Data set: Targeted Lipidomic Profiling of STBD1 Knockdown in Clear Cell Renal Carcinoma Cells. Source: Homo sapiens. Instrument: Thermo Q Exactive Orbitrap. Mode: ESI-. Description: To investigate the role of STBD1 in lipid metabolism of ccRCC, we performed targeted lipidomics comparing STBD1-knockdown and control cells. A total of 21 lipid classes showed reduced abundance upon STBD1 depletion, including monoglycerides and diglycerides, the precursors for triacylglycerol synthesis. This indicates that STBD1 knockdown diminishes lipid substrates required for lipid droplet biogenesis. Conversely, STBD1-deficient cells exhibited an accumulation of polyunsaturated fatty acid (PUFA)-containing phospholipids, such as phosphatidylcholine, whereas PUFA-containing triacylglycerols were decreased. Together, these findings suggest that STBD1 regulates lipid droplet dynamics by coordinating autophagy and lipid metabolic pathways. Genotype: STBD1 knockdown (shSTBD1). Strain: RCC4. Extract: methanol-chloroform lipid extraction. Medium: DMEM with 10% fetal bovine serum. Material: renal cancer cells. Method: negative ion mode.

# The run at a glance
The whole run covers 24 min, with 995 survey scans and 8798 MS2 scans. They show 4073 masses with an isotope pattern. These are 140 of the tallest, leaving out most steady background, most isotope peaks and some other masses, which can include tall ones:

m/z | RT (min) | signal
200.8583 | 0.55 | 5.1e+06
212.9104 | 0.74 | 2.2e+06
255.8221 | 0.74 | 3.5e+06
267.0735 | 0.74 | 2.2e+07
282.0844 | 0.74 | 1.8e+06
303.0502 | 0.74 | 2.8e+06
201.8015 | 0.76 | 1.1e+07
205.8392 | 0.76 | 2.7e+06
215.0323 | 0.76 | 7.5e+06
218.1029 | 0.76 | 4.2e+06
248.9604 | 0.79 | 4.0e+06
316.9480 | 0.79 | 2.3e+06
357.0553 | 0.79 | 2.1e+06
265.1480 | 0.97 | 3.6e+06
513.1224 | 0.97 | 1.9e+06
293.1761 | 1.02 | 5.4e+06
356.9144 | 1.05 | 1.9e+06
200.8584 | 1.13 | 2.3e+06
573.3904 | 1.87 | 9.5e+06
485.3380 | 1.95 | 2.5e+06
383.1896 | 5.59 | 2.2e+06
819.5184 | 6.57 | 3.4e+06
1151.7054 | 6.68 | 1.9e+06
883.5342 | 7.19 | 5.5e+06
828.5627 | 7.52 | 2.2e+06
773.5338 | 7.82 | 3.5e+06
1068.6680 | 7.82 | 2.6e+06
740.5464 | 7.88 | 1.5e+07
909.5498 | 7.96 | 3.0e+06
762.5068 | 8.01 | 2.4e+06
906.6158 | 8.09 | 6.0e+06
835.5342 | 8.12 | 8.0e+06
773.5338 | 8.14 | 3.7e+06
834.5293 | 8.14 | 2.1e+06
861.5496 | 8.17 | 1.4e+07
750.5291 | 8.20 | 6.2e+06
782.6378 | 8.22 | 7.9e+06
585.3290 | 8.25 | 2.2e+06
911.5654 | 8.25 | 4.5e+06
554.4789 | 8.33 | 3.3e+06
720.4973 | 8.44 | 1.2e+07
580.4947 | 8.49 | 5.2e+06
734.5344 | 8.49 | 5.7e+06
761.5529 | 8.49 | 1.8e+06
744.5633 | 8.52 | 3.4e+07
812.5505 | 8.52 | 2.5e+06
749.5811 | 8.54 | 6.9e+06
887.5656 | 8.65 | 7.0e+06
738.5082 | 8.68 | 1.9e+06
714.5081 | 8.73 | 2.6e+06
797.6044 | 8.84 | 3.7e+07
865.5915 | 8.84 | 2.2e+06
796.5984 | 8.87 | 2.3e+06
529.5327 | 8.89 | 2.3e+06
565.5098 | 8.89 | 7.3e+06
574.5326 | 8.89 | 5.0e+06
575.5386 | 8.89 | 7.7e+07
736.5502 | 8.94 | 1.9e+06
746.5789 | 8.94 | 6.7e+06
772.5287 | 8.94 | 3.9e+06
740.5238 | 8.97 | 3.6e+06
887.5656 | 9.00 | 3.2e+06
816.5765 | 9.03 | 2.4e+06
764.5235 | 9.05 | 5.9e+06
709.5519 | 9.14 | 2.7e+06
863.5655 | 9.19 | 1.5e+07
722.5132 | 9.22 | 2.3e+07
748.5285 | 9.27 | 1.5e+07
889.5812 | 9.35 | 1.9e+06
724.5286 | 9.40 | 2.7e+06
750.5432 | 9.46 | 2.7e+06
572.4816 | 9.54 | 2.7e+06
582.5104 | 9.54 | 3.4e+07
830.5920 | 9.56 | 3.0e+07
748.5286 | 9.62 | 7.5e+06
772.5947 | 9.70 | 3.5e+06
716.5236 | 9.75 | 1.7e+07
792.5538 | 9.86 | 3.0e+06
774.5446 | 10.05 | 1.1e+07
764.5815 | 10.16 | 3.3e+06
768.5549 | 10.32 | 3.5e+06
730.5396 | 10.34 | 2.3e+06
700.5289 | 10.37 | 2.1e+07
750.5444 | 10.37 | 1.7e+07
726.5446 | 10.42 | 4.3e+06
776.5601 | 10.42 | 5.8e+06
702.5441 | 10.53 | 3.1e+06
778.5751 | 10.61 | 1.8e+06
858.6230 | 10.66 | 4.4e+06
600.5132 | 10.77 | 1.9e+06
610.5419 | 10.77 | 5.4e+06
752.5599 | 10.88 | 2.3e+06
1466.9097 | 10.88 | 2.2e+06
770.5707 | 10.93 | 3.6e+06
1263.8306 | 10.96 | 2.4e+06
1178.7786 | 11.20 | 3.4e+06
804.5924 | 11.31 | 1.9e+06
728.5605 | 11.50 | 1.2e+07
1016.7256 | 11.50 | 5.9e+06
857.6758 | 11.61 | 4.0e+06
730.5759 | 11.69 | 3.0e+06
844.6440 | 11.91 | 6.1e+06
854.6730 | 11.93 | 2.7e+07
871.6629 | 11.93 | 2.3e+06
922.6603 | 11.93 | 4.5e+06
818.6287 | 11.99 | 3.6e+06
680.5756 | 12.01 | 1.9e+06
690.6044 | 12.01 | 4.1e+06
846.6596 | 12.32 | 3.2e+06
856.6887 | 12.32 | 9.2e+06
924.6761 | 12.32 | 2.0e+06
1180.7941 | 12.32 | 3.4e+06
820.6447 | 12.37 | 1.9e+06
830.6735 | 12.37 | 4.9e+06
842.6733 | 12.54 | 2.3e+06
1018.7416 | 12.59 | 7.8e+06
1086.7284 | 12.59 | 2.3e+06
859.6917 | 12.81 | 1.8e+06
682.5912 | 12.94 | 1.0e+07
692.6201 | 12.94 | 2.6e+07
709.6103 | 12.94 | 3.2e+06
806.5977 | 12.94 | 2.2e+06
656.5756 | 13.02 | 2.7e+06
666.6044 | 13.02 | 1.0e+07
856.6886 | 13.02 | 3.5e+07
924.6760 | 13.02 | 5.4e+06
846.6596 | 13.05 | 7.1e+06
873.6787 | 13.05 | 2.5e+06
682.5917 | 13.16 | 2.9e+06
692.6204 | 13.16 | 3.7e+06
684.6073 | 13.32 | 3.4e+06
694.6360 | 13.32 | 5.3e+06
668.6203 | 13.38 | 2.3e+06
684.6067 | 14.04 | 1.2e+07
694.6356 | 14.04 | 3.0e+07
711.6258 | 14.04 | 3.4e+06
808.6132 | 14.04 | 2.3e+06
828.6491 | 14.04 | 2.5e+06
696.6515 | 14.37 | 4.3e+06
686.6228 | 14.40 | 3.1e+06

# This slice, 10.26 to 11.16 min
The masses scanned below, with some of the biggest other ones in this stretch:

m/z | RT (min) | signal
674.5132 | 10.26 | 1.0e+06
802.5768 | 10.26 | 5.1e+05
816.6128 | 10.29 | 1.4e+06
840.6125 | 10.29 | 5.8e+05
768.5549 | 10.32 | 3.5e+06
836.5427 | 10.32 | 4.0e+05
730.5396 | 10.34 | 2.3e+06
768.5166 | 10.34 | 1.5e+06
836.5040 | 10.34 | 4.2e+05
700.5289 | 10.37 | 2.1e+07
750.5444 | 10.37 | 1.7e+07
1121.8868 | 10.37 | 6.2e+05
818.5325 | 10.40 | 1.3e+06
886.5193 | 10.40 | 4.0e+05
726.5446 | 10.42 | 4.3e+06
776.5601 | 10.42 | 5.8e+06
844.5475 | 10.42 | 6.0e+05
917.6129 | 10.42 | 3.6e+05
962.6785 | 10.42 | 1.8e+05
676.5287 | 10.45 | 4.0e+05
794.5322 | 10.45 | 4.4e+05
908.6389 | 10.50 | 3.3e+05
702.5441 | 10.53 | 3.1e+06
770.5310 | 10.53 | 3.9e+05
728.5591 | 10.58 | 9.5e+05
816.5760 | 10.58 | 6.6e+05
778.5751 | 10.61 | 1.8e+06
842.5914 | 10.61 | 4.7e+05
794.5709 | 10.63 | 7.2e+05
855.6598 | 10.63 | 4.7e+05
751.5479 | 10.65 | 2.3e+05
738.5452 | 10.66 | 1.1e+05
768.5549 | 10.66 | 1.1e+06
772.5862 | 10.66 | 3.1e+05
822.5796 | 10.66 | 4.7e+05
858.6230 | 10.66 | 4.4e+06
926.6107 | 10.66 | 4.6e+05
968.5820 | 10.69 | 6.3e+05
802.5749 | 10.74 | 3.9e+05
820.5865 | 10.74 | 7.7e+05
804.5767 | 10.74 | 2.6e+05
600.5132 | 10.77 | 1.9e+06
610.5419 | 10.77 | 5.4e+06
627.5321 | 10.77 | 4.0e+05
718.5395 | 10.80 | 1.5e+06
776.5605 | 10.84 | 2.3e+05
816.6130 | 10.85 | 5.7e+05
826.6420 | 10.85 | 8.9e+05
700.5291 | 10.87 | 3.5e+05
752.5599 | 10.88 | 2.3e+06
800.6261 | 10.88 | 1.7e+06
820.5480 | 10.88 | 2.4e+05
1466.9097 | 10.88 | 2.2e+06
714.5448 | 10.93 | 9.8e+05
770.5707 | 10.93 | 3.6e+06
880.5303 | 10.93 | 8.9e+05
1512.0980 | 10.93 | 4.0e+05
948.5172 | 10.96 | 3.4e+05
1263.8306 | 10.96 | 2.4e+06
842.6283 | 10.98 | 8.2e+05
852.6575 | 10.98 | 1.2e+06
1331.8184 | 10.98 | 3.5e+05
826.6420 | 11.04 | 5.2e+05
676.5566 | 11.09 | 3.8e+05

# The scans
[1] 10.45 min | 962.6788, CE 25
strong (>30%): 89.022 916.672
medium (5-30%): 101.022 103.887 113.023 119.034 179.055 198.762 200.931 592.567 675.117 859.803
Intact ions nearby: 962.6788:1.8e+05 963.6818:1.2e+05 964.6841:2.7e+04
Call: The ion is C51H96NO15-.

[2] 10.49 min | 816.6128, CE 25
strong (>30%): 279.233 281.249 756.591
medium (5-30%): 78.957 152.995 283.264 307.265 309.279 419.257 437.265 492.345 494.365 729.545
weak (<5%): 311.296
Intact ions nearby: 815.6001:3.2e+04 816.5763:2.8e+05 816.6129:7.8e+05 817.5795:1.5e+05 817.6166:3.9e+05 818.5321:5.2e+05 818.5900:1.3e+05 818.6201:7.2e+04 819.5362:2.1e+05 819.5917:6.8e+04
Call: Tentatively the lipid PC O-36:2 (C44H86NO7P, [M+HCOO]-). Estimated probability 0.51.
Peaks:
  152.995 C3H6O5P-
  279.233 C18H31O2-
  281.249 C18H33O2-
  283.264 C18H35O2-
  307.265 C20H35O2-
  309.279 C20H37O2-
  311.296 C20H39O2-
  419.257 C21H40O6P-
  492.345 C25H51NO6P-
  729.545 C41H78O8P- (C4H9NO lost)
  756.591 C43H83NO7P- (C2H4O2 lost)

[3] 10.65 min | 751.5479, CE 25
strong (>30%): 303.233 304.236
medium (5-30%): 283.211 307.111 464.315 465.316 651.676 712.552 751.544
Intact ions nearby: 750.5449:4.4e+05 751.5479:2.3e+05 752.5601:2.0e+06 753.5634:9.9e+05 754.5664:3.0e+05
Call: [M-H]- of PE O-38:5, C43H78NO7P. The selected precursor is its M+1 isotope peak. Estimated probability 0.91.

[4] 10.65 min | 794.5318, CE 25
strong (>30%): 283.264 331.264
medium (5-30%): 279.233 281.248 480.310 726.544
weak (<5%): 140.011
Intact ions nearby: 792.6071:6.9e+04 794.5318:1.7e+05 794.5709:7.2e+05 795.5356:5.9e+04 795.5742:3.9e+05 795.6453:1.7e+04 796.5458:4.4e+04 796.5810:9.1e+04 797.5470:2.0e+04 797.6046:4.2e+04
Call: Ion formula probably C42H78NNaO9P-. This ion alone may not settle the call. Estimated probability 0.58. The spectrum may be mixed.
Peaks:
  279.233 C18H31O2-
  281.248 C18H33O2-
  283.264 C18H35O2-
  331.264 C22H35O2-
  480.310 C23H47NO7P-
  726.544 C41H77NO7P- (CHNaO2 lost)

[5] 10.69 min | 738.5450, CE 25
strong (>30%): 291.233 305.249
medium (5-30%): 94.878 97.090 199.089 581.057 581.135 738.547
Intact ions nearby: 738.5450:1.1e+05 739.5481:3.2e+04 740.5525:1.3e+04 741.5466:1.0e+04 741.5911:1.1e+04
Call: Ranked ion formulas (unconfirmed): C42H77NO7P-, score 0.81. The first would be C42H78NO7P as [M-H]-. Assuming C42H77NO7P-: fragments: 305.249 C20H33O2-, 291.233 C19H31O2-.

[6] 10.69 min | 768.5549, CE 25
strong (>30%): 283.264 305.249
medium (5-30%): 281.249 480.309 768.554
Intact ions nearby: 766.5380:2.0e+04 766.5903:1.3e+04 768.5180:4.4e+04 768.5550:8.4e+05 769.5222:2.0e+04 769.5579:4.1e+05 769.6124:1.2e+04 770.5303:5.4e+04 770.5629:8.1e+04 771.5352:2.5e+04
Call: Lipid: PE 18:0_20:3 (C43H80NO8P, [M-H]-).
Peaks:
  281.249 C18H33O2-
  283.264 C18H35O2-
  305.249 C20H33O2-
  480.309 C23H47NO7P-
  768.554 precursor

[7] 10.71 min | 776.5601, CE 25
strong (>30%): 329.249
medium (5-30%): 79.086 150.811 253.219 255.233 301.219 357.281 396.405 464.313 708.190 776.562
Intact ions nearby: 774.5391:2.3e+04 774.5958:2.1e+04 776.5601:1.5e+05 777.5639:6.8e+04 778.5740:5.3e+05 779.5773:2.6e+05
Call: Likely formula C45H80NO7P ([M-H]-, ion C45H79NO7P-). Estimated probability 0.96. Likely class: Glycerophospholipids.
Peaks:
  255.233 C16H31O2-
  329.249 C22H33O2-
  776.562 precursor

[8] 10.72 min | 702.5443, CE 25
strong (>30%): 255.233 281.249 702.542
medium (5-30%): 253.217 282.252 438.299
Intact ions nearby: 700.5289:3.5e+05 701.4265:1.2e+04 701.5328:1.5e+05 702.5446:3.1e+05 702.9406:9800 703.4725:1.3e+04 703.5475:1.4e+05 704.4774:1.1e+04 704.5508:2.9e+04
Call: Likely formula C39H78NO7P ([M-H]-, ion C39H77NO7P-). Estimated probability 0.99. Likely class: Glycerophospholipids.
Peaks:
  253.217 C16H29O2-
  255.233 C16H31O2-
  281.249 C18H33O2-
  438.299 C21H45NO6P-
  702.542 precursor

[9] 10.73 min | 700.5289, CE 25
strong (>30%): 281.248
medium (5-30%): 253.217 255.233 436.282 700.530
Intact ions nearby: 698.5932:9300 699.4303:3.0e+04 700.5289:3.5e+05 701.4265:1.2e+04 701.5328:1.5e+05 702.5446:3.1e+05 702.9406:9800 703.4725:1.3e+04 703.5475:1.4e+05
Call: Likely formula C39H76NO7P ([M-H]-, ion C39H75NO7P-). Estimated probability 0.98. Likely class: Glycerophospholipids.
Peaks:
  253.217 C16H29O2-
  255.233 C16H31O2-
  281.248 C18H33O2-
  436.282 C21H43NO6P-
  700.530 precursor

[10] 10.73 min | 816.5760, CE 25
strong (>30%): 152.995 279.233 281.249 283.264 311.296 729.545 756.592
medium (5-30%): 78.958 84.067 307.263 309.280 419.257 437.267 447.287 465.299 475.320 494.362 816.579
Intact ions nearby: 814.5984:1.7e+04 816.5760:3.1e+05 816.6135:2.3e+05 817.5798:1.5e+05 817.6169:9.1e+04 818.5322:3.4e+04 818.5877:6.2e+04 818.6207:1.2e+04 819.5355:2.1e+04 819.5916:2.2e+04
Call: phosphatidylserine; PS 18:1_20:0; C44H84NO10P; [M-H]-.
Peaks:
  152.995 C3H6O5P-
  279.233 C18H31O2-
  281.249 C18H33O2-
  283.264 C18H35O2-
  307.263 C20H35O2-
  309.280 C20H37O2-
  311.296 C20H39O2-
  419.257 C21H40O6P-
  437.267 C21H42O7P-
  447.287 C23H44O6P-
  465.299 C23H46O7P-
  475.320 C25H48O6P-
  494.362 C25H53NO6P-
  729.545 C41H78O8P- (C3H5NO2 lost)
  816.579 precursor

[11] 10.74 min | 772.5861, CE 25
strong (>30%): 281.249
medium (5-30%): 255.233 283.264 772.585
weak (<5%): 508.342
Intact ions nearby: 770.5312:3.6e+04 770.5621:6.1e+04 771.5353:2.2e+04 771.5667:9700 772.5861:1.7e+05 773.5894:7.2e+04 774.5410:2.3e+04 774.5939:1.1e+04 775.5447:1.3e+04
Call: The ion is C43H83NO8P-. Estimated probability 1.00. Likely class: Glycerophospholipids.
Peaks:
  255.233 C16H31O2-
  281.249 C18H33O2-
  283.264 C18H35O2-
  508.342 C25H51NO7P-
  772.585 precursor

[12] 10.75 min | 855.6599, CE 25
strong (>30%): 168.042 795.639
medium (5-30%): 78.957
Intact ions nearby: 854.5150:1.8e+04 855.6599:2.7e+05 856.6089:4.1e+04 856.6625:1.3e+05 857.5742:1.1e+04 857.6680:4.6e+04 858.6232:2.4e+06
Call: SM 42:3;O2, C47H91N2O6P, [M+HCOO]-; sphingomyelin by its class-specific fragments. Sum composition; the individual chains are not resolved.
Peaks:
  168.042 C4H11NO4P-
  795.639 C46H88N2O6P- (C2H4O2 lost)

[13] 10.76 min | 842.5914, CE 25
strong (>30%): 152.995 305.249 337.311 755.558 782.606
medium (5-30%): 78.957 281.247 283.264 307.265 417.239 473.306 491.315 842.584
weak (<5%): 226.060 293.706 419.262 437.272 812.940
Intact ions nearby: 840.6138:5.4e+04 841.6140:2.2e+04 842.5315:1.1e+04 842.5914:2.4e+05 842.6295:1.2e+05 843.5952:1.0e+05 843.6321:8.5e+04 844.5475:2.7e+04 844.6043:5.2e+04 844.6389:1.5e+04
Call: Fragments are those of a phosphatidylserine. Mass fits PS 18:1_22:1, C46H86NO10P, as [M-H]-. Chain lengths come from the fragments; sn-positions and double-bond positions are open.
Peaks:
  152.995 C3H6O5P-
  283.264 C18H35O2-
  305.249 C20H33O2-
  307.265 C20H35O2-
  337.311 C22H41O2-
  491.315 C25H48O7P-
  755.558 C43H80O8P- (C3H5NO2 lost)
  842.584 precursor

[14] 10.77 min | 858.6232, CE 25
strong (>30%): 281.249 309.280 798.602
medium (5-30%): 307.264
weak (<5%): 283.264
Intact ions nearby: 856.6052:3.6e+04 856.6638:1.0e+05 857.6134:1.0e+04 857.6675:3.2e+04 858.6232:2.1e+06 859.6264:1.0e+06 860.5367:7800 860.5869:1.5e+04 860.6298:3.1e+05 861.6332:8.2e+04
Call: [M+HCOO]- of PC 18:1_20:1, C46H88NO8P (rule-based lipid annotation). Double-bond positions are not determined.
Peaks:
  281.249 C18H33O2-
  283.264 C18H35O2-
  307.264 C20H35O2-
  309.280 C20H37O2-
  798.602 C45H85NO8P- (C2H4O2 lost)

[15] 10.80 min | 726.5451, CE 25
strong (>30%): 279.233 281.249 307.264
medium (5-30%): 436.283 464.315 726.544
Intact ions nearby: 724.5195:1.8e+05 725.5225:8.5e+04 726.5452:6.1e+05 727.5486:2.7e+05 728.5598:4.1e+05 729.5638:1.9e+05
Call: Likely formula C41H78NO7P ([M-H]-, ion C41H77NO7P-). Estimated probability 0.99. Likely class: Glycerophospholipids.
Peaks:
  279.233 C18H31O2-
  281.249 C18H33O2-
  307.264 C20H35O2-
  436.283 C21H43NO6P-
  464.315 C23H47NO6P-
  726.544 precursor

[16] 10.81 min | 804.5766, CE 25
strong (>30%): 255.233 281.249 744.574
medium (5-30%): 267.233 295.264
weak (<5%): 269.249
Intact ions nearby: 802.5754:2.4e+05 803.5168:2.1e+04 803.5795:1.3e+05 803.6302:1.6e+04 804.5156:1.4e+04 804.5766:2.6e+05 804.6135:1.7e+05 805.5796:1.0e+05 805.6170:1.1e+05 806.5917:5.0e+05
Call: [M+HCOO]- of PC 34:1, C42H82NO8P. Estimated probability 0.97.
Peaks:
  255.233 C16H31O2-
  267.233 C17H31O2-
  269.249 C17H33O2-
  281.249 C18H33O2-
  295.264 C19H35O2-

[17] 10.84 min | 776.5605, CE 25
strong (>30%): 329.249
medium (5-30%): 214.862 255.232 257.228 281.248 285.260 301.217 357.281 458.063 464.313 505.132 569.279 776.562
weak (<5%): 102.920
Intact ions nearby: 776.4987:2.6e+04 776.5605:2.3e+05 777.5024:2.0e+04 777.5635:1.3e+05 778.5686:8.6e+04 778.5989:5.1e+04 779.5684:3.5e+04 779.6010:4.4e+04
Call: Likely formula C45H80NO7P ([M-H]-, ion C45H79NO7P-). Estimated probability 0.96. Likely class: Glycerophospholipids.
Peaks:
  255.232 C16H31O2-
  257.228 C19H29-
  281.248 C18H33O2-
  301.217 C20H29O2-
  329.249 C22H33O2-
  776.562 precursor

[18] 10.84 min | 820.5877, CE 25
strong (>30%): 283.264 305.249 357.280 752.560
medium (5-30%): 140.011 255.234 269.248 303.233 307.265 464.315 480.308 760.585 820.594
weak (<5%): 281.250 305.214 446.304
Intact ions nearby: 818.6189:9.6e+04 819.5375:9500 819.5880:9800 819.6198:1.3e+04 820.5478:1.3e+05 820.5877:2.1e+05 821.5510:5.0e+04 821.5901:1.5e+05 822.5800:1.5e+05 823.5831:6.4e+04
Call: Lipid: PE 18:0_24:5 (C47H84NO8P, [M-H]-).
Peaks:
  140.011 C2H7NO4P-
  255.234 C16H31O2-
  269.248 C17H33O2-
  283.264 C18H35O2-
  303.233 C20H31O2-
  305.249 C20H33O2-
  307.265 C20H35O2-
  357.280 C24H37O2-
  446.304 C23H45NO5P-
  464.315 C23H47NO6P-
  752.560 C43H79NO7P- (C4H4O lost)
  820.594 precursor

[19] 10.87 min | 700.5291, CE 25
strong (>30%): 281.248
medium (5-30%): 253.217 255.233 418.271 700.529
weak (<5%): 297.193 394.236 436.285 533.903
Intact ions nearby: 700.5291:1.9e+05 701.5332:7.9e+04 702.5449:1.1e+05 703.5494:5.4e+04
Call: Likely formula C39H76NO7P ([M-H]-, ion C39H75NO7P-). Estimated probability 0.96. Likely class: Glycerophospholipids.
Peaks:
  253.217 C16H29O2-
  255.233 C16H31O2-
  281.248 C18H33O2-
  394.236 C18H37NO6P-
  700.529 precursor

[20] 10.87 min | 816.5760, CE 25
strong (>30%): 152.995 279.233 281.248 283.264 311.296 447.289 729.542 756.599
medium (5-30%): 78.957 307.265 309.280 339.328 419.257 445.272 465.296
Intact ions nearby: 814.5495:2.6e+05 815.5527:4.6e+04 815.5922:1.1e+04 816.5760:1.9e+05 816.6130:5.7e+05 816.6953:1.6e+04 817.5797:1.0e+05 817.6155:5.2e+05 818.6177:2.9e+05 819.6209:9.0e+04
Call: The ion is C44H83NO10P-. Estimated probability 0.98. Likely class: Glycerophospholipids.
Peaks:
  279.233 C18H31O2-
  281.248 C18H33O2-
  283.264 C18H35O2-
  307.265 C20H35O2-
  309.280 C20H37O2-
  311.296 C20H39O2-
  339.328 C22H43O2-
  419.257 C21H40O6P-
  445.272 C23H42O6P-
  447.289 C30H39O3-
  729.542 C41H78O8P- (C3H5NO2 lost)

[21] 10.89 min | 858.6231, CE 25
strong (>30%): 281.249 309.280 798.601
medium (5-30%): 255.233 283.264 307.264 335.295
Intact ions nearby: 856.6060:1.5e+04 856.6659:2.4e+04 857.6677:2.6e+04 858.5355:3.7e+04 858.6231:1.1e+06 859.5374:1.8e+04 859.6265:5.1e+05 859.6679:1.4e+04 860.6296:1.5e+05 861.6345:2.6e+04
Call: Fragments are those of a phosphatidylcholine. Mass fits PC 18:1_20:1, C46H88NO8P, as [M+HCOO]-.
Peaks:
  255.233 C16H31O2-
  281.249 C18H33O2-
  283.264 C18H35O2-
  307.264 C20H35O2-
  309.280 C20H37O2-
  335.295 C22H39O2-
  798.601 C45H85NO8P- (C2H4O2 lost)

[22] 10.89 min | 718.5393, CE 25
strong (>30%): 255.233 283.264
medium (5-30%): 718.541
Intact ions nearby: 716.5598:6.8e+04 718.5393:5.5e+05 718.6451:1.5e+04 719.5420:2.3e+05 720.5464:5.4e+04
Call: Level 3: PE 16:0_18:0 | C39H78NO8P | [M-H]-.
Peaks:
  255.233 C16H31O2-
  283.264 C18H35O2-
  718.541 precursor

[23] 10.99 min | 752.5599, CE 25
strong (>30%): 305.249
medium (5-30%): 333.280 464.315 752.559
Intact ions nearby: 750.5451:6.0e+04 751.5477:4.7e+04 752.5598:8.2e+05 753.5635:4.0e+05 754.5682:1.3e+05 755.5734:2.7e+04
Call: The ion is C43H79NO7P-. Estimated probability 1.00. Likely class: Glycerophospholipids.
Peaks:
  305.249 C20H33O2-
  333.280 C22H37O2-
  464.315 C23H47NO6P-
  752.559 precursor

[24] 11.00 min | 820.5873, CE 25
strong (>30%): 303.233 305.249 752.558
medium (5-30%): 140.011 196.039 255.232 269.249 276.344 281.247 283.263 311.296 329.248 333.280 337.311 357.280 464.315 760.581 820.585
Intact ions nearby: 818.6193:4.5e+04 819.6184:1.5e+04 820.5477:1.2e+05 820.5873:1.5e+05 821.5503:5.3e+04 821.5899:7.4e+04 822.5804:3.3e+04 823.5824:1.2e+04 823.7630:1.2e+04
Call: Level 3: PE 42:5 | C47H84NO8P | [M-H]-.
Peaks:
  196.039 C5H11NO5P-
  255.232 C16H31O2-
  269.249 C17H33O2-
  283.263 C18H35O2-
  303.233 C20H31O2-
  305.249 C20H33O2-
  311.296 C20H39O2-
  329.248 C22H33O2-
  333.280 C22H37O2-
  337.311 C22H41O2-
  357.280 C24H37O2-
  464.315 C23H47NO6P-
  752.558 C43H79NO7P- (C4H4O lost)
  820.585 precursor

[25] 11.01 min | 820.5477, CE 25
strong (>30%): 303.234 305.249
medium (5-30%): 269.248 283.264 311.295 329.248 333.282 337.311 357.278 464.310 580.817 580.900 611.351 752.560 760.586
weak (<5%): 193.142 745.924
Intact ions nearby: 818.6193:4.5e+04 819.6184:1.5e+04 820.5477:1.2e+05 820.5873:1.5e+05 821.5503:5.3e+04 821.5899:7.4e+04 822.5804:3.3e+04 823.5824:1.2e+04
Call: [M-H+HCOONa]- of PE O-38:4, C43H80NO7P. This ion alone may not settle the call. Estimated probability 0.91.
Peaks:
  269.248 C17H33O2-
  283.264 C18H35O2-
  303.234 C20H31O2-
  305.249 C20H33O2-
  311.295 C20H39O2-
  329.248 C22H33O2-
  337.311 C22H41O2-
  357.278 C22H38NaO2-
  752.560 C43H79NO7P- (CHNaO2 lost)

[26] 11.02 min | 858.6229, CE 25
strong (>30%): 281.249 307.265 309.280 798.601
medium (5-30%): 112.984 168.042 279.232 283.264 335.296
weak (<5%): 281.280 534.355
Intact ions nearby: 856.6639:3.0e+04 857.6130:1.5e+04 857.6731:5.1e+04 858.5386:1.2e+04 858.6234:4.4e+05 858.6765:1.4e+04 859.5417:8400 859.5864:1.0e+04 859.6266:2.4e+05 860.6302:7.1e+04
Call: [M+HCOO]- of PC 18:1_20:1, C46H88NO8P (rule-based lipid annotation).
Peaks:
  168.042 C4H11NO4P-
  279.232 C18H31O2-
  281.249 C18H33O2-
  283.264 C18H35O2-
  309.280 C20H37O2-
  335.296 C22H39O2-
  534.355 C27H53NO7P-
  798.601 C45H85NO8P- (C2H4O2 lost)

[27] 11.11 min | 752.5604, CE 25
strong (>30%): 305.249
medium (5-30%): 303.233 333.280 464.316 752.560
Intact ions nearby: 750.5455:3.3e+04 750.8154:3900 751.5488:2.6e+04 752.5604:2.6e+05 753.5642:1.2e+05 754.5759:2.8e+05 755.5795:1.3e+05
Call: Elutes with scan 25, and together they fit one molecule, C43H80NO7P, as [M-H+HCOONa]- there and [M-H]- here. The ion is then C43H79NO7P-.
Peaks:
  303.233 C20H31O2-
  305.249 C20H33O2-
  333.280 C22H37O2-
  752.560 precursor

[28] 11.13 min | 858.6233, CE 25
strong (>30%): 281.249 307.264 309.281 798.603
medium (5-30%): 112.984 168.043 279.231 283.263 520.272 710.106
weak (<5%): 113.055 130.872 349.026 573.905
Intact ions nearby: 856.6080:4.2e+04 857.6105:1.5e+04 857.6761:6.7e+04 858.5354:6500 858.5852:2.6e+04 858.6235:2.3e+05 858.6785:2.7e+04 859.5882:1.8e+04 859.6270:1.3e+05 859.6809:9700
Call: Level 3: PC 18:1_20:1 | C46H88NO8P | [M+HCOO]-.
Peaks:
  168.043 C4H11NO4P-
  281.249 C18H33O2-
  283.263 C18H35O2-
  307.264 C20H35O2-
  309.281 C20H37O2-
  798.603 C45H85NO8P- (C2H4O2 lost)

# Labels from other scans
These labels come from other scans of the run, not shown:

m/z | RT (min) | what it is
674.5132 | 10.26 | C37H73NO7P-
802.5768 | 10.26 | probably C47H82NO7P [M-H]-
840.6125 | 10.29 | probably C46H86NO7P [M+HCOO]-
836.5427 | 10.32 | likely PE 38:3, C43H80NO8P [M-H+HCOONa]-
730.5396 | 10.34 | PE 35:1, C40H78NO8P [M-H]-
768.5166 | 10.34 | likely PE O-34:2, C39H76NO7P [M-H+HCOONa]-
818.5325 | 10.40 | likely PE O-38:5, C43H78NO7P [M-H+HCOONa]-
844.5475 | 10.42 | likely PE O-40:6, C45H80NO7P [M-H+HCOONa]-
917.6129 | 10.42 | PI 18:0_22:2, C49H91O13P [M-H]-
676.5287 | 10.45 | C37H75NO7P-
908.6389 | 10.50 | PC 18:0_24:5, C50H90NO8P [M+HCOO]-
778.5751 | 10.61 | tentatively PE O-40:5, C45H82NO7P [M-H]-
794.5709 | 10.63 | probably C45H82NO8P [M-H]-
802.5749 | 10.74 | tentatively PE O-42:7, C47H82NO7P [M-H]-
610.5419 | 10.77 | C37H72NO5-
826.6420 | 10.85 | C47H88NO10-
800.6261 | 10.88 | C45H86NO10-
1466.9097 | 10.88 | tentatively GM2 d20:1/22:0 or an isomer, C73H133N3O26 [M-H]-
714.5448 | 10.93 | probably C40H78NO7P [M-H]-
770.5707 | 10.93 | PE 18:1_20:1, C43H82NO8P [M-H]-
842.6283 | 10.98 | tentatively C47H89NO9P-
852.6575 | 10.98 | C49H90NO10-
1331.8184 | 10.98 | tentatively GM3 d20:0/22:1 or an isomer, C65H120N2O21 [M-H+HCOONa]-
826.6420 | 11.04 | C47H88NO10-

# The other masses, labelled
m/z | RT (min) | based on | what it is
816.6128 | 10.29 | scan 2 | tentatively PC O-36:2, C44H86NO7P [M+HCOO]-
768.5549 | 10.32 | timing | probably [M-H]- of the molecule that gives 836.5427 (likely PE 38:3)
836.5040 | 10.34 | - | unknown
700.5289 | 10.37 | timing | probably [M-H]- of the molecule that gives 768.5166 (likely PE O-34:2)
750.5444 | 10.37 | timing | probably [M-H]- of the molecule that gives 818.5325 (likely PE O-38:5)
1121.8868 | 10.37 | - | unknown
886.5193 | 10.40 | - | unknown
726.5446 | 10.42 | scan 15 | probably C41H78NO7P [M-H]-
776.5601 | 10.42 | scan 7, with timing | probably [M-H]- of the molecule that gives 844.5475 (likely PE O-40:6)
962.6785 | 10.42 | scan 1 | probably C51H96NO15-
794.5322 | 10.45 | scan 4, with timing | probably [M-H+HCOONa]- of the molecule that gives 726.5446 (C41H78NO7P)
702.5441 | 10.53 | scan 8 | probably C39H78NO7P [M-H]-
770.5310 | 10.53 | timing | probably [M-H+HCOONa]- of the molecule that gives 702.5441 (C39H78NO7P)
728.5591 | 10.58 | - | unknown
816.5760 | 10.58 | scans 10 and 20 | PS 18:1_20:0, C44H84NO10P [M-H]-
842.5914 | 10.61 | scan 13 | PS 18:1_22:1, C46H86NO10P [M-H]-
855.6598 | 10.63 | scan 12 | SM 42:3;O2, C47H91N2O6P [M+HCOO]-
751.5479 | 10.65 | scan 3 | perhaps an isotope peak of C43H77NO7P-
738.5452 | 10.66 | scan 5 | unknown
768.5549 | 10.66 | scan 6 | PE 18:0_20:3, C43H80NO8P [M-H]-
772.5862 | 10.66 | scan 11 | C43H83NO8P-
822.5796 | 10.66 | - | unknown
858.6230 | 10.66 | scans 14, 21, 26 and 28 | PC 18:1_20:1, C46H88NO8P [M+HCOO]-
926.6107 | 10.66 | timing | probably [M+HCOO+HCOONa]- of the molecule that gives 858.6230 (PC 18:1_20:1)
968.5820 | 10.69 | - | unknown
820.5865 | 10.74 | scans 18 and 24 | PE 18:0_24:5, C47H84NO8P [M-H]-
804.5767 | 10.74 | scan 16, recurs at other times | PC 34:1, C42H82NO8P [M+HCOO]- (perhaps background, or a peak's tail)
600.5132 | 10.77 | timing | probably [M+Cl]- of the molecule that gives 610.5419 (C36H71NO3)
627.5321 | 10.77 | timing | probably [M+NO3]- of the molecule that gives 610.5419 (C36H71NO3)
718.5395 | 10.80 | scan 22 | PE 16:0_18:0, C39H78NO8P [M-H]-
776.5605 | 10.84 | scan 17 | probably C45H80NO7P [M-H]-
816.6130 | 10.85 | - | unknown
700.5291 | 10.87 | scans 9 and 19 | probably C39H76NO7P [M-H]-
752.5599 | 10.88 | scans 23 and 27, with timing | probably [M-H]- of the molecule that gives 820.5480 (likely PE O-38:4)
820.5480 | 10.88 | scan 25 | likely PE O-38:4, C43H80NO7P [M-H+HCOONa]-
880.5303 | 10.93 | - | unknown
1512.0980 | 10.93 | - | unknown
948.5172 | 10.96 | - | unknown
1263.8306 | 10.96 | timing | probably [M-H]- of the molecule that gives 1331.8184 (tentatively GM3 d20:0/22:1 or an isomer)
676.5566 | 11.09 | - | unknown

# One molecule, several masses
- At 10.32 min, 2 masses probably come from one molecule, likely PE 38:3 (C43H80NO8P): 836.5427 [M-H+HCOONa]- and 768.5549 [M-H]-.
- At 10.34 min, 2 masses probably come from one molecule, likely PE O-34:2 (C39H76NO7P): 768.5166 [M-H+HCOONa]- and 700.5289 [M-H]-.
- At 10.40 min, 2 masses probably come from one molecule, likely PE O-38:5 (C43H78NO7P): 818.5325 [M-H+HCOONa]- and 750.5444 [M-H]-.
- At 10.42 min, 2 masses probably come from one molecule, likely PE O-40:6 (C45H80NO7P): 844.5475 [M-H+HCOONa]- and 776.5601 [M-H]-.
- At 10.42 min, 2 masses probably come from one molecule, C41H78NO7P: 726.5446 [M-H]- and 794.5322 [M-H+HCOONa]-.
- At 10.53 min, 2 masses probably come from one molecule, C39H78NO7P: 702.5441 [M-H]- and 770.5310 [M-H+HCOONa]-.
- At 10.66 min, 2 masses probably come from one molecule, PC 18:1_20:1 (C46H88NO8P): 858.6230 [M+HCOO]- and 926.6107 [M+HCOO+HCOONa]-.
- At 10.77 min, 3 masses probably come from one molecule, C36H71NO3: 610.5419 [M+HCOO]-, 600.5132 [M+Cl]- and 627.5321 [M+NO3]-.
- At 10.88 min, 2 masses probably come from one molecule, likely PE O-38:4 (C43H80NO7P): 820.5480 [M-H+HCOONa]- and 752.5599 [M-H]-.
- At 10.98 min, 2 masses probably come from one molecule, tentatively GM3 d20:0/22:1 or an isomer (C65H120N2O21): 1331.8184 [M-H+HCOONa]- and 1263.8306 [M-H]-.